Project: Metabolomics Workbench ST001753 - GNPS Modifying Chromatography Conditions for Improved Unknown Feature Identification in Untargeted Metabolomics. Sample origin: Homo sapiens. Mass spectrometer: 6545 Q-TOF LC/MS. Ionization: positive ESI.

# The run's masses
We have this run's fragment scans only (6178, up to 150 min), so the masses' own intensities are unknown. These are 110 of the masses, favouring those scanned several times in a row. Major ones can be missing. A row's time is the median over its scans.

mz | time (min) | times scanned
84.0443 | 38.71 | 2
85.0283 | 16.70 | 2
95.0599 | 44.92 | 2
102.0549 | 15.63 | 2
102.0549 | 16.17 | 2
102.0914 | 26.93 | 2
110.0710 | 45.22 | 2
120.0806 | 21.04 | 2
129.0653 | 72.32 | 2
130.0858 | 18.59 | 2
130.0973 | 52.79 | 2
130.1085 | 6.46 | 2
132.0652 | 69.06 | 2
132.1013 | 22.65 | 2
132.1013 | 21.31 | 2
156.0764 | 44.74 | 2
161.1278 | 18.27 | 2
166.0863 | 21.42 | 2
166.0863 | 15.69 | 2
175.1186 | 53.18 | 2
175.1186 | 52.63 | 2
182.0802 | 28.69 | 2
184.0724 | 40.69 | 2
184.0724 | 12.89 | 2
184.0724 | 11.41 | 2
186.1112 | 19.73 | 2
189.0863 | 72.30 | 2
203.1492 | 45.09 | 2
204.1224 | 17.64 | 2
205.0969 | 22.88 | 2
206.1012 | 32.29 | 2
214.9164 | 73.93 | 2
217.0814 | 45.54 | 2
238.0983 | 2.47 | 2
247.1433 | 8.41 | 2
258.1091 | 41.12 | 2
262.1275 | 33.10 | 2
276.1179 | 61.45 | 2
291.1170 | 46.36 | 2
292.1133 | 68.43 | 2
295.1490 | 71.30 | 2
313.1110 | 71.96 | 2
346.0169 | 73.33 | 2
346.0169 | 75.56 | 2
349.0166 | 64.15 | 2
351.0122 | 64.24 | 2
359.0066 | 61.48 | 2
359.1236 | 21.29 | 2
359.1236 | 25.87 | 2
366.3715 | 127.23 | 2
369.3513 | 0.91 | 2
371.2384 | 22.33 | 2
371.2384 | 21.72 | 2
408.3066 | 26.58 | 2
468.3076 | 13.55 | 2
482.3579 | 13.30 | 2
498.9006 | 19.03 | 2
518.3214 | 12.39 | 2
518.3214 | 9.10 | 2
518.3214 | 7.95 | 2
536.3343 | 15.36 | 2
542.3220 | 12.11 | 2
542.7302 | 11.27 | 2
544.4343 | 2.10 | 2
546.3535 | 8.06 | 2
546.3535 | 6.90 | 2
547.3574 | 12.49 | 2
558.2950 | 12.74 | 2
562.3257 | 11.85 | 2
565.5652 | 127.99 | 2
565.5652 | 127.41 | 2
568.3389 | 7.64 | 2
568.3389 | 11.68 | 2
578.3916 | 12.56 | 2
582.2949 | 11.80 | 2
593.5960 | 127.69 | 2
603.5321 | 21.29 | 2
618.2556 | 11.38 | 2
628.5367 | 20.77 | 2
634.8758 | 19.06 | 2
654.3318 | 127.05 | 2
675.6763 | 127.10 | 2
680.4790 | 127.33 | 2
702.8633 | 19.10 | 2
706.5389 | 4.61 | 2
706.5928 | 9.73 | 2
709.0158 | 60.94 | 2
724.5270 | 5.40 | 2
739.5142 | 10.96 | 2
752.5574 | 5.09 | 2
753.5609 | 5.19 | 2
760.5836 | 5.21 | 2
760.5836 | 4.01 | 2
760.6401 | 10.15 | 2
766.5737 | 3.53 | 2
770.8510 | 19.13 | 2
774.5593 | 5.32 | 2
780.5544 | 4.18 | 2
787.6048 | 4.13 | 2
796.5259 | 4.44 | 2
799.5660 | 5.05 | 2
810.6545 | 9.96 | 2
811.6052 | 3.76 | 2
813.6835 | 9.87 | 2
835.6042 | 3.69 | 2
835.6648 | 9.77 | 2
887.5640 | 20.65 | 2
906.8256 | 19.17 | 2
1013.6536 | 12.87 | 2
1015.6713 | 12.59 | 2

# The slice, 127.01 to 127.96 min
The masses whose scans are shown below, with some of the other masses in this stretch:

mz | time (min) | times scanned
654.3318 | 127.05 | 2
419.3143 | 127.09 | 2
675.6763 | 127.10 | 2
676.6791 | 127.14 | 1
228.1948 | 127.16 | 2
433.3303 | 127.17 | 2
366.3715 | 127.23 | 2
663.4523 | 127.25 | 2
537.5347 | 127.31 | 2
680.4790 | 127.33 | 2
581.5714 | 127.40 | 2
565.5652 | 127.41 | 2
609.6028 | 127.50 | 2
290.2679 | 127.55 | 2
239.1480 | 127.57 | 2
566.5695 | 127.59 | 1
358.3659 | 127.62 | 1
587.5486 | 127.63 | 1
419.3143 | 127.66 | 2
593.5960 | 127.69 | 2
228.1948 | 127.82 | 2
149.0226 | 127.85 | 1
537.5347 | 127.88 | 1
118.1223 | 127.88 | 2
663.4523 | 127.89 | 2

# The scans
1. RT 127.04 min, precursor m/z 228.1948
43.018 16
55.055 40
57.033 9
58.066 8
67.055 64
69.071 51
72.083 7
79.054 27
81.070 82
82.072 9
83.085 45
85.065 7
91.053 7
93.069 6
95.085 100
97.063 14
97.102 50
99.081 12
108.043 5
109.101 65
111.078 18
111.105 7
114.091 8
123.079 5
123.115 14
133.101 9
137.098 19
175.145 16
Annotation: Composition C13H26NO2+; not identified further.
Peak formulas, by exact mass:
133.101 C10H13+
114.091 C6H12NO+
109.101 C8H13+
99.081 C6H11O+
97.102 C7H13+
95.085 C7H11+
91.053 C7H7+
85.065 C5H9O+
83.085 C6H11+
81.070 C6H9+
79.054 C6H7+
69.071 C5H9+
67.055 C5H7+
58.066 C3H8N+
57.033 C3H5O+
55.055 C4H7+
43.018 C2H3O+

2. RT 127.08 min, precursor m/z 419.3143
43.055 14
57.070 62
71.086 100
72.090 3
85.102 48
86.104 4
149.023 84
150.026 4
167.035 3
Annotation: Neutral formula C26H42O4 ([M+H]+); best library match Bis(3,5,5-trimethylhexyl) phthalate, SMILES CC(CCOC(=O)c1ccccc1C(=O)OCCC(C)CC(C)(C)C)CC(C)(C)C. Isomers are not excluded.
Peak formulas, by exact mass:
167.035 C8H7O4+
149.023 C8H5O3+
85.102 C6H13+
71.086 C5H11+
57.070 C4H9+
43.055 C3H7+

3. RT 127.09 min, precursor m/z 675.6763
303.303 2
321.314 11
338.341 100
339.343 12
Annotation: Composition C44H87N2O2+; not identified further.
Peak formulas, by exact mass:
338.341 C22H44NO+
321.314 C22H41O+

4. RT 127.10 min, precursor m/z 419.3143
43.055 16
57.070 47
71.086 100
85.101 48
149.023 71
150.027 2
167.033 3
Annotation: [M+H]+, C26H42O4, CC(CCOC(=O)c1ccccc1C(=O)OCCC(C)CC(C)(C)C)CC(C)(C)C, Bis(3,5,5-trimethylhexyl) phthalate [level 2] A positional isomer or stereoisomer could give the same spectrum.
Peak formulas, by exact mass:
167.033 C8H7O4+
149.023 C8H5O3+
85.101 C6H13+
71.086 C5H11+
57.070 C4H9+
43.055 C3H7+

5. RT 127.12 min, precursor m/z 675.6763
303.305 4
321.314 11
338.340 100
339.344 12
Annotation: Composition C44H87N2O2+; not identified further. Class: Fatty Acyls.
Peak formulas, by exact mass:
338.340 C22H44NO+
321.314 C22H41O+

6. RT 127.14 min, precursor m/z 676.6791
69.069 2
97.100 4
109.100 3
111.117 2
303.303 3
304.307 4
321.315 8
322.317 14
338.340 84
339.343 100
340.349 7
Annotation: Composition C44H87N2O2+; not identified further. The selected precursor is its M+1 isotope peak.

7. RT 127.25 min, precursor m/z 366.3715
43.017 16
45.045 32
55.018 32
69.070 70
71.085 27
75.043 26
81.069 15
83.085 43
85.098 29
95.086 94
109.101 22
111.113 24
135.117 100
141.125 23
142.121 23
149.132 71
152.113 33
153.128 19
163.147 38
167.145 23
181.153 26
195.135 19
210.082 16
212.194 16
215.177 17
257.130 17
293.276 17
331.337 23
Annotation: Ion formula probably C24H48NO+.
Peak formulas, by exact mass:
163.147 C12H19+
153.128 C10H17O+
149.132 C11H17+
135.117 C10H15+
109.101 C8H13+
95.086 C7H11+
83.085 C6H11+
81.069 C6H9+
71.085 C5H11+
69.070 C5H9+
55.018 C3H3O+
43.017 C2H3O+

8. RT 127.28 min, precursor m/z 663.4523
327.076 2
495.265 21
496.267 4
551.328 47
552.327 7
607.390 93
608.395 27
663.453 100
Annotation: [M+H]+, C42H63O4P, CC(C)(C)c1ccc(OP(=O)(Oc2ccc(C(C)(C)C)cc2C(C)(C)C)Oc2ccc(C(C)(C)C)cc2C(C)(C)C)c(C(C)(C)C)c1, Tris(2,4-di-tert-butylphenyl)phosphate [level 2] No standard was run, so an isomer is possible.
Peak formulas, by exact mass:
663.453 C42H64O4P+ precursor
607.390 C38H56O4P+
551.328 C34H48O4P+
495.265 C30H40O4P+
327.076 C18H16O4P+

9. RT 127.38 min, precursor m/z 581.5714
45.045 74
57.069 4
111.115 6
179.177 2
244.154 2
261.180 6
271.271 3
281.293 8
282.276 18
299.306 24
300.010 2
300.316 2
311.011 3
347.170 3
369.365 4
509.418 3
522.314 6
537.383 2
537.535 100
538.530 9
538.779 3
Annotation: Formula candidates: C35H73N4O2+ 0.16.

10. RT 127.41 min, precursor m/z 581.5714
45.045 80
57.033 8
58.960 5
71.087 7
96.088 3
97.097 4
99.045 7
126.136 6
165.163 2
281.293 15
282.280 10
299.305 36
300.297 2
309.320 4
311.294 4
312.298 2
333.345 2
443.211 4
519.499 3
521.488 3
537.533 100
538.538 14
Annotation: Small ions: 99.045 C5H7O2+, 57.033 C3H5O+. Formula candidates: C35H73N4O2+ 0.16.

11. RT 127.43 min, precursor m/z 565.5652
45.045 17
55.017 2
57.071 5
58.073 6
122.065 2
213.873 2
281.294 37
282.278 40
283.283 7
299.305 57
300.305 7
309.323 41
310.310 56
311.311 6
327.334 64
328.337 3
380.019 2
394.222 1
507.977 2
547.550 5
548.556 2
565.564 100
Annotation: C36H73N2O2+; most likely C36H72N2O2 as [M+H]+. No structure assigned.
Structure candidates for C36H72N2O2 [M+H]+, most likely first:
N-[2-(hexadecanoylamino)ethyl]octadecanamide, CCCCCCCCCCCCCCCCCC(=O)NCCNC(=O)CCCCCCCCCCCCCCC, p=0.55
other, p=0.45
Peak formulas, by exact mass:
565.564 C36H73N2O2+ precursor
327.334 C20H43N2O+
310.310 C20H40NO+
299.305 C18H39N2O+
282.278 C18H36NO+
281.294 C18H37N2+

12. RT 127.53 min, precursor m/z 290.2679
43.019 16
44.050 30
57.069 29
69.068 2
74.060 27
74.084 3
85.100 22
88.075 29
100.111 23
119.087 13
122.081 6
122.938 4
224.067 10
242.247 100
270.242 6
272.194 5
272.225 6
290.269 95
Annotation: C16H36NO3+; most likely C16H35NO3 as [M+H]+. No structure assigned.
Structure candidates for C16H32O3 [M+NH4]+, most likely first:
hydroxyhexadecanoate, CCCCCCCCCCCCCCC(O)C(=O)O, p=0.13
other, p=0.87
Peak formulas, by exact mass:
290.269 C16H36NO3+ precursor
242.247 C15H32NO+
122.081 C4H12NO3+
100.111 C6H14N+
88.075 C4H10NO+
74.060 C3H8NO+
57.069 C4H9+
44.050 C2H6N+
43.019 C2H3O+

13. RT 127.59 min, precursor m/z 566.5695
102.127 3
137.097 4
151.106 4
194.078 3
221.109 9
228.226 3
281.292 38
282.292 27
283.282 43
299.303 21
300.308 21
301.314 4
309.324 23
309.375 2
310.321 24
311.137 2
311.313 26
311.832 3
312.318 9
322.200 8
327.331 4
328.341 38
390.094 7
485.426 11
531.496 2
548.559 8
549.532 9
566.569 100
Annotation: Losses from the precursor: H2O to 548.559. Small ions: 102.127 C6H16N+.

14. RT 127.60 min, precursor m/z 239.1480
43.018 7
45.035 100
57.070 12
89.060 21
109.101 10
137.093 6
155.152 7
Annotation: Ion formula probably C10H23O6+. A better scan would help confirm this.

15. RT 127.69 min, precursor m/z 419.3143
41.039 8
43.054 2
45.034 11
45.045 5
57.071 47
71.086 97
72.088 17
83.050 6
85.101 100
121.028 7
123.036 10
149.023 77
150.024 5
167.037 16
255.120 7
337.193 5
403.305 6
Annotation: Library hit: Bis(3,5,5-trimethylhexyl) phthalate; C26H42O4; [M+H]+; CC(CCOC(=O)c1ccccc1C(=O)OCCC(C)CC(C)(C)C)CC(C)(C)C. Could also be Maxacalcitol (C=C1C(=CC=C2CCCC3(C)C2CCC3C(C)OCCC(C)(C)O)CC(O)CC1O).
Peak formulas, by exact mass:
149.023 C8H5O3+
85.101 C6H13+
71.086 C5H11+
57.071 C4H9+
43.054 C3H7+

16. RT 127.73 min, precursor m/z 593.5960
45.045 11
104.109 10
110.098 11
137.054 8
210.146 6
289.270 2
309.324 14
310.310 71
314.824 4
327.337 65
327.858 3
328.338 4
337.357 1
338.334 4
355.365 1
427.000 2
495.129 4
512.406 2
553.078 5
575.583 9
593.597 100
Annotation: Ion formula probably C38H77N2O2+. The call may need more than this one scan.
Structure candidates for C38H76N2O2 [M+H]+, most likely first:
CCCCCCCCCCCCCCCCCC(=O)NCCNC(=O)CCCCCCCCCCCCCCCCC, p=0.52
N-(2-aminoethyl)-N-octadecanoyloctadecanamide, CCCCCCCCCCCCCCCCCC(=O)N(CCN)C(=O)CCCCCCCCCCCCCCCCC, p=0.03
other, p=0.45
Peak formulas, by exact mass:
593.597 C38H77N2O2+ precursor
575.583 C38H75N2O+
327.337 C20H43N2O+
310.310 C20H40NO+

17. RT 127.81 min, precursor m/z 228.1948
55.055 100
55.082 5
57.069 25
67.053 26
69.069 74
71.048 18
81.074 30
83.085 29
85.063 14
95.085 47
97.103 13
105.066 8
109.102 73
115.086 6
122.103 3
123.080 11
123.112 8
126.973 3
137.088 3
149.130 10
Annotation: Composition C13H26NO2+; not identified further. A better scan would help confirm this.
Peak formulas, by exact mass:
123.080 C8H11O+
95.085 C7H11+
83.085 C6H11+
69.069 C5H9+
57.069 C4H9+
55.055 C4H7+

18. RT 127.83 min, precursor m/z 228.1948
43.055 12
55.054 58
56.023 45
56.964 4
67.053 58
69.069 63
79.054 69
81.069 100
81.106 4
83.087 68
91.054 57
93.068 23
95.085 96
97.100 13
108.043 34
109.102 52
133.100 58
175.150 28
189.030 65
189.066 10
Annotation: Composition C13H26NO2+; not identified further.
Peak formulas, by exact mass:
109.102 C8H13+
97.100 C7H13+
95.085 C7H11+
91.054 C7H7+
81.069 C6H9+
79.054 C6H7+
69.069 C5H9+
55.054 C4H7+
43.055 C3H7+

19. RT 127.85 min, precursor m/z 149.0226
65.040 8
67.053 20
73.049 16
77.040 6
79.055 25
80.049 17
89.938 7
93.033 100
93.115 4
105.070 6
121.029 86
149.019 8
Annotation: Composition C8H5O3+; not identified further.
Peak formulas, by exact mass:
121.029 C7H5O2+
93.033 C6H5O+

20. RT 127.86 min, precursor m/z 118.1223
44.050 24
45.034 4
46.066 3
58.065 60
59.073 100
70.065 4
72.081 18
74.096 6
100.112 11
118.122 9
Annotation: Likely N,N-Diethylethanolamine, CCN(CC)CCO (C6H15NO, [M+H]+). Class: Organonitrogen compounds.
Structure candidates for C6H15NO [M+H]+, most likely first:
N,N-Diethylethanolamine, CCN(CC)CCO, p=0.80
other, p=0.20
Peak formulas, by exact mass:
118.122 C6H16NO+ precursor
100.112 C6H14N+
74.096 C4H12N+
72.081 C4H10N+
58.065 C3H8N+
44.050 C2H6N+

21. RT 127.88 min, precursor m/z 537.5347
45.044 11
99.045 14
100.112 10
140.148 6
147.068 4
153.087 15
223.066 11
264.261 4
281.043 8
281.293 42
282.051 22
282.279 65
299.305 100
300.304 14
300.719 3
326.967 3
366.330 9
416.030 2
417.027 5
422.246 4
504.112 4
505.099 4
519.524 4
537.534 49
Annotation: C34H69N2O2+; most likely C34H68N2O2 as [M+H]+. No structure assigned.
Structure candidates for C34H68N2O2 [M+H]+, most likely first:
N-[2-(hexadecanoylamino)ethyl]hexadecanamide, CCCCCCCCCCCCCCCC(=O)NCCNC(=O)CCCCCCCCCCCCCCC, p=0.46
2-hexyl-N-[2-(2-hexyldecanoylamino)ethyl]decanamide, CCCCCCCCC(CCCCCC)C(=O)NCCNC(=O)C(CCCCCC)CCCCCCCC, p=0.03
other, p=0.51
Peak formulas, by exact mass:
537.534 C34H69N2O2+ precursor
519.524 C34H67N2O+
299.305 C18H39N2O+
282.279 C18H36NO+
281.293 C18H37N2+
100.112 C6H14N+
99.045 C5H7O2+

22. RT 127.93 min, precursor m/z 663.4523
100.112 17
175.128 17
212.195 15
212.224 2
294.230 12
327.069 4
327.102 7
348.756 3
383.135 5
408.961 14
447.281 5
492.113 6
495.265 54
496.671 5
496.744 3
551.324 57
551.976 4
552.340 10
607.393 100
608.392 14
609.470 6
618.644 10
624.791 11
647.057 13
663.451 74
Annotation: C42H64O4P+; most likely C42H63O4P as [M+H]+. No structure assigned. Class: Organic phosphoric acids and derivatives.
Peak formulas, by exact mass:
663.451 C42H64O4P+ precursor
607.393 C38H56O4P+
551.324 C34H48O4P+
495.265 C30H40O4P+

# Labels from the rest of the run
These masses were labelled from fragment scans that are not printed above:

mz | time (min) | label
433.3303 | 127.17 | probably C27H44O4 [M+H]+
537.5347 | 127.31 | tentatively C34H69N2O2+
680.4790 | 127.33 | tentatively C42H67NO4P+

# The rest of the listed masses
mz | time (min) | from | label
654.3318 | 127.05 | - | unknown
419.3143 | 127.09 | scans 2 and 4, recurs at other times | putatively Bis(3,5,5-trimethylhexyl) phthalate or an isomer, C26H42O4 [M+H]+, usually a lab contaminant (perhaps background, or a peak's tail)
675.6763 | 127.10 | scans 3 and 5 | C44H87N2O2+
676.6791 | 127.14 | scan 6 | perhaps an isotope peak of C44H87N2O2+
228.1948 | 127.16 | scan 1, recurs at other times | C13H26NO2+ (perhaps background, or a peak's tail)
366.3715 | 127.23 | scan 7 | tentatively C24H48NO+
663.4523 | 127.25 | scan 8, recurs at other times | putatively Tris(2,4-di-tert-butylphenyl)phosphate, C42H63O4P [M+H]+, usually a lab contaminant (perhaps background, or a peak's tail)
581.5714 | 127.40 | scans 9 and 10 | unknown
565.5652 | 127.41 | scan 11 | probably C36H72N2O2 [M+H]+
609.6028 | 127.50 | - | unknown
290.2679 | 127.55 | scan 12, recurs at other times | probably C16H35NO3 [M+H]+ (perhaps background, or a peak's tail)
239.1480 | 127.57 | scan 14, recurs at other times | tentatively C10H23O6+ (perhaps background, or a peak's tail)
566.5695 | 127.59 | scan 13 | unknown
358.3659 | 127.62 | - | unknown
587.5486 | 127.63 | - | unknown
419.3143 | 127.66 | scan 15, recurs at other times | putatively Bis(3,5,5-trimethylhexyl) phthalate or an isomer, C26H42O4 [M+H]+, usually a lab contaminant (perhaps background, or a peak's tail)
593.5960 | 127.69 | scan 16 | tentatively C38H77N2O2+
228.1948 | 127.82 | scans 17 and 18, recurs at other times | probably C13H26NO2+ (perhaps background, or a peak's tail)
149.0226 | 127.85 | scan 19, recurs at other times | C8H5O3+ (perhaps background, or a peak's tail)
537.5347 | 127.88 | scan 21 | probably C34H68N2O2 [M+H]+
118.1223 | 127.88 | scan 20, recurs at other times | likely N,N-Diethylethanolamine, C6H15NO [M+H]+, usually a lab contaminant (perhaps background, or a peak's tail)
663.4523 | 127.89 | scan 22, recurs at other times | probably C42H63O4P [M+H]+ (perhaps background, or a peak's tail)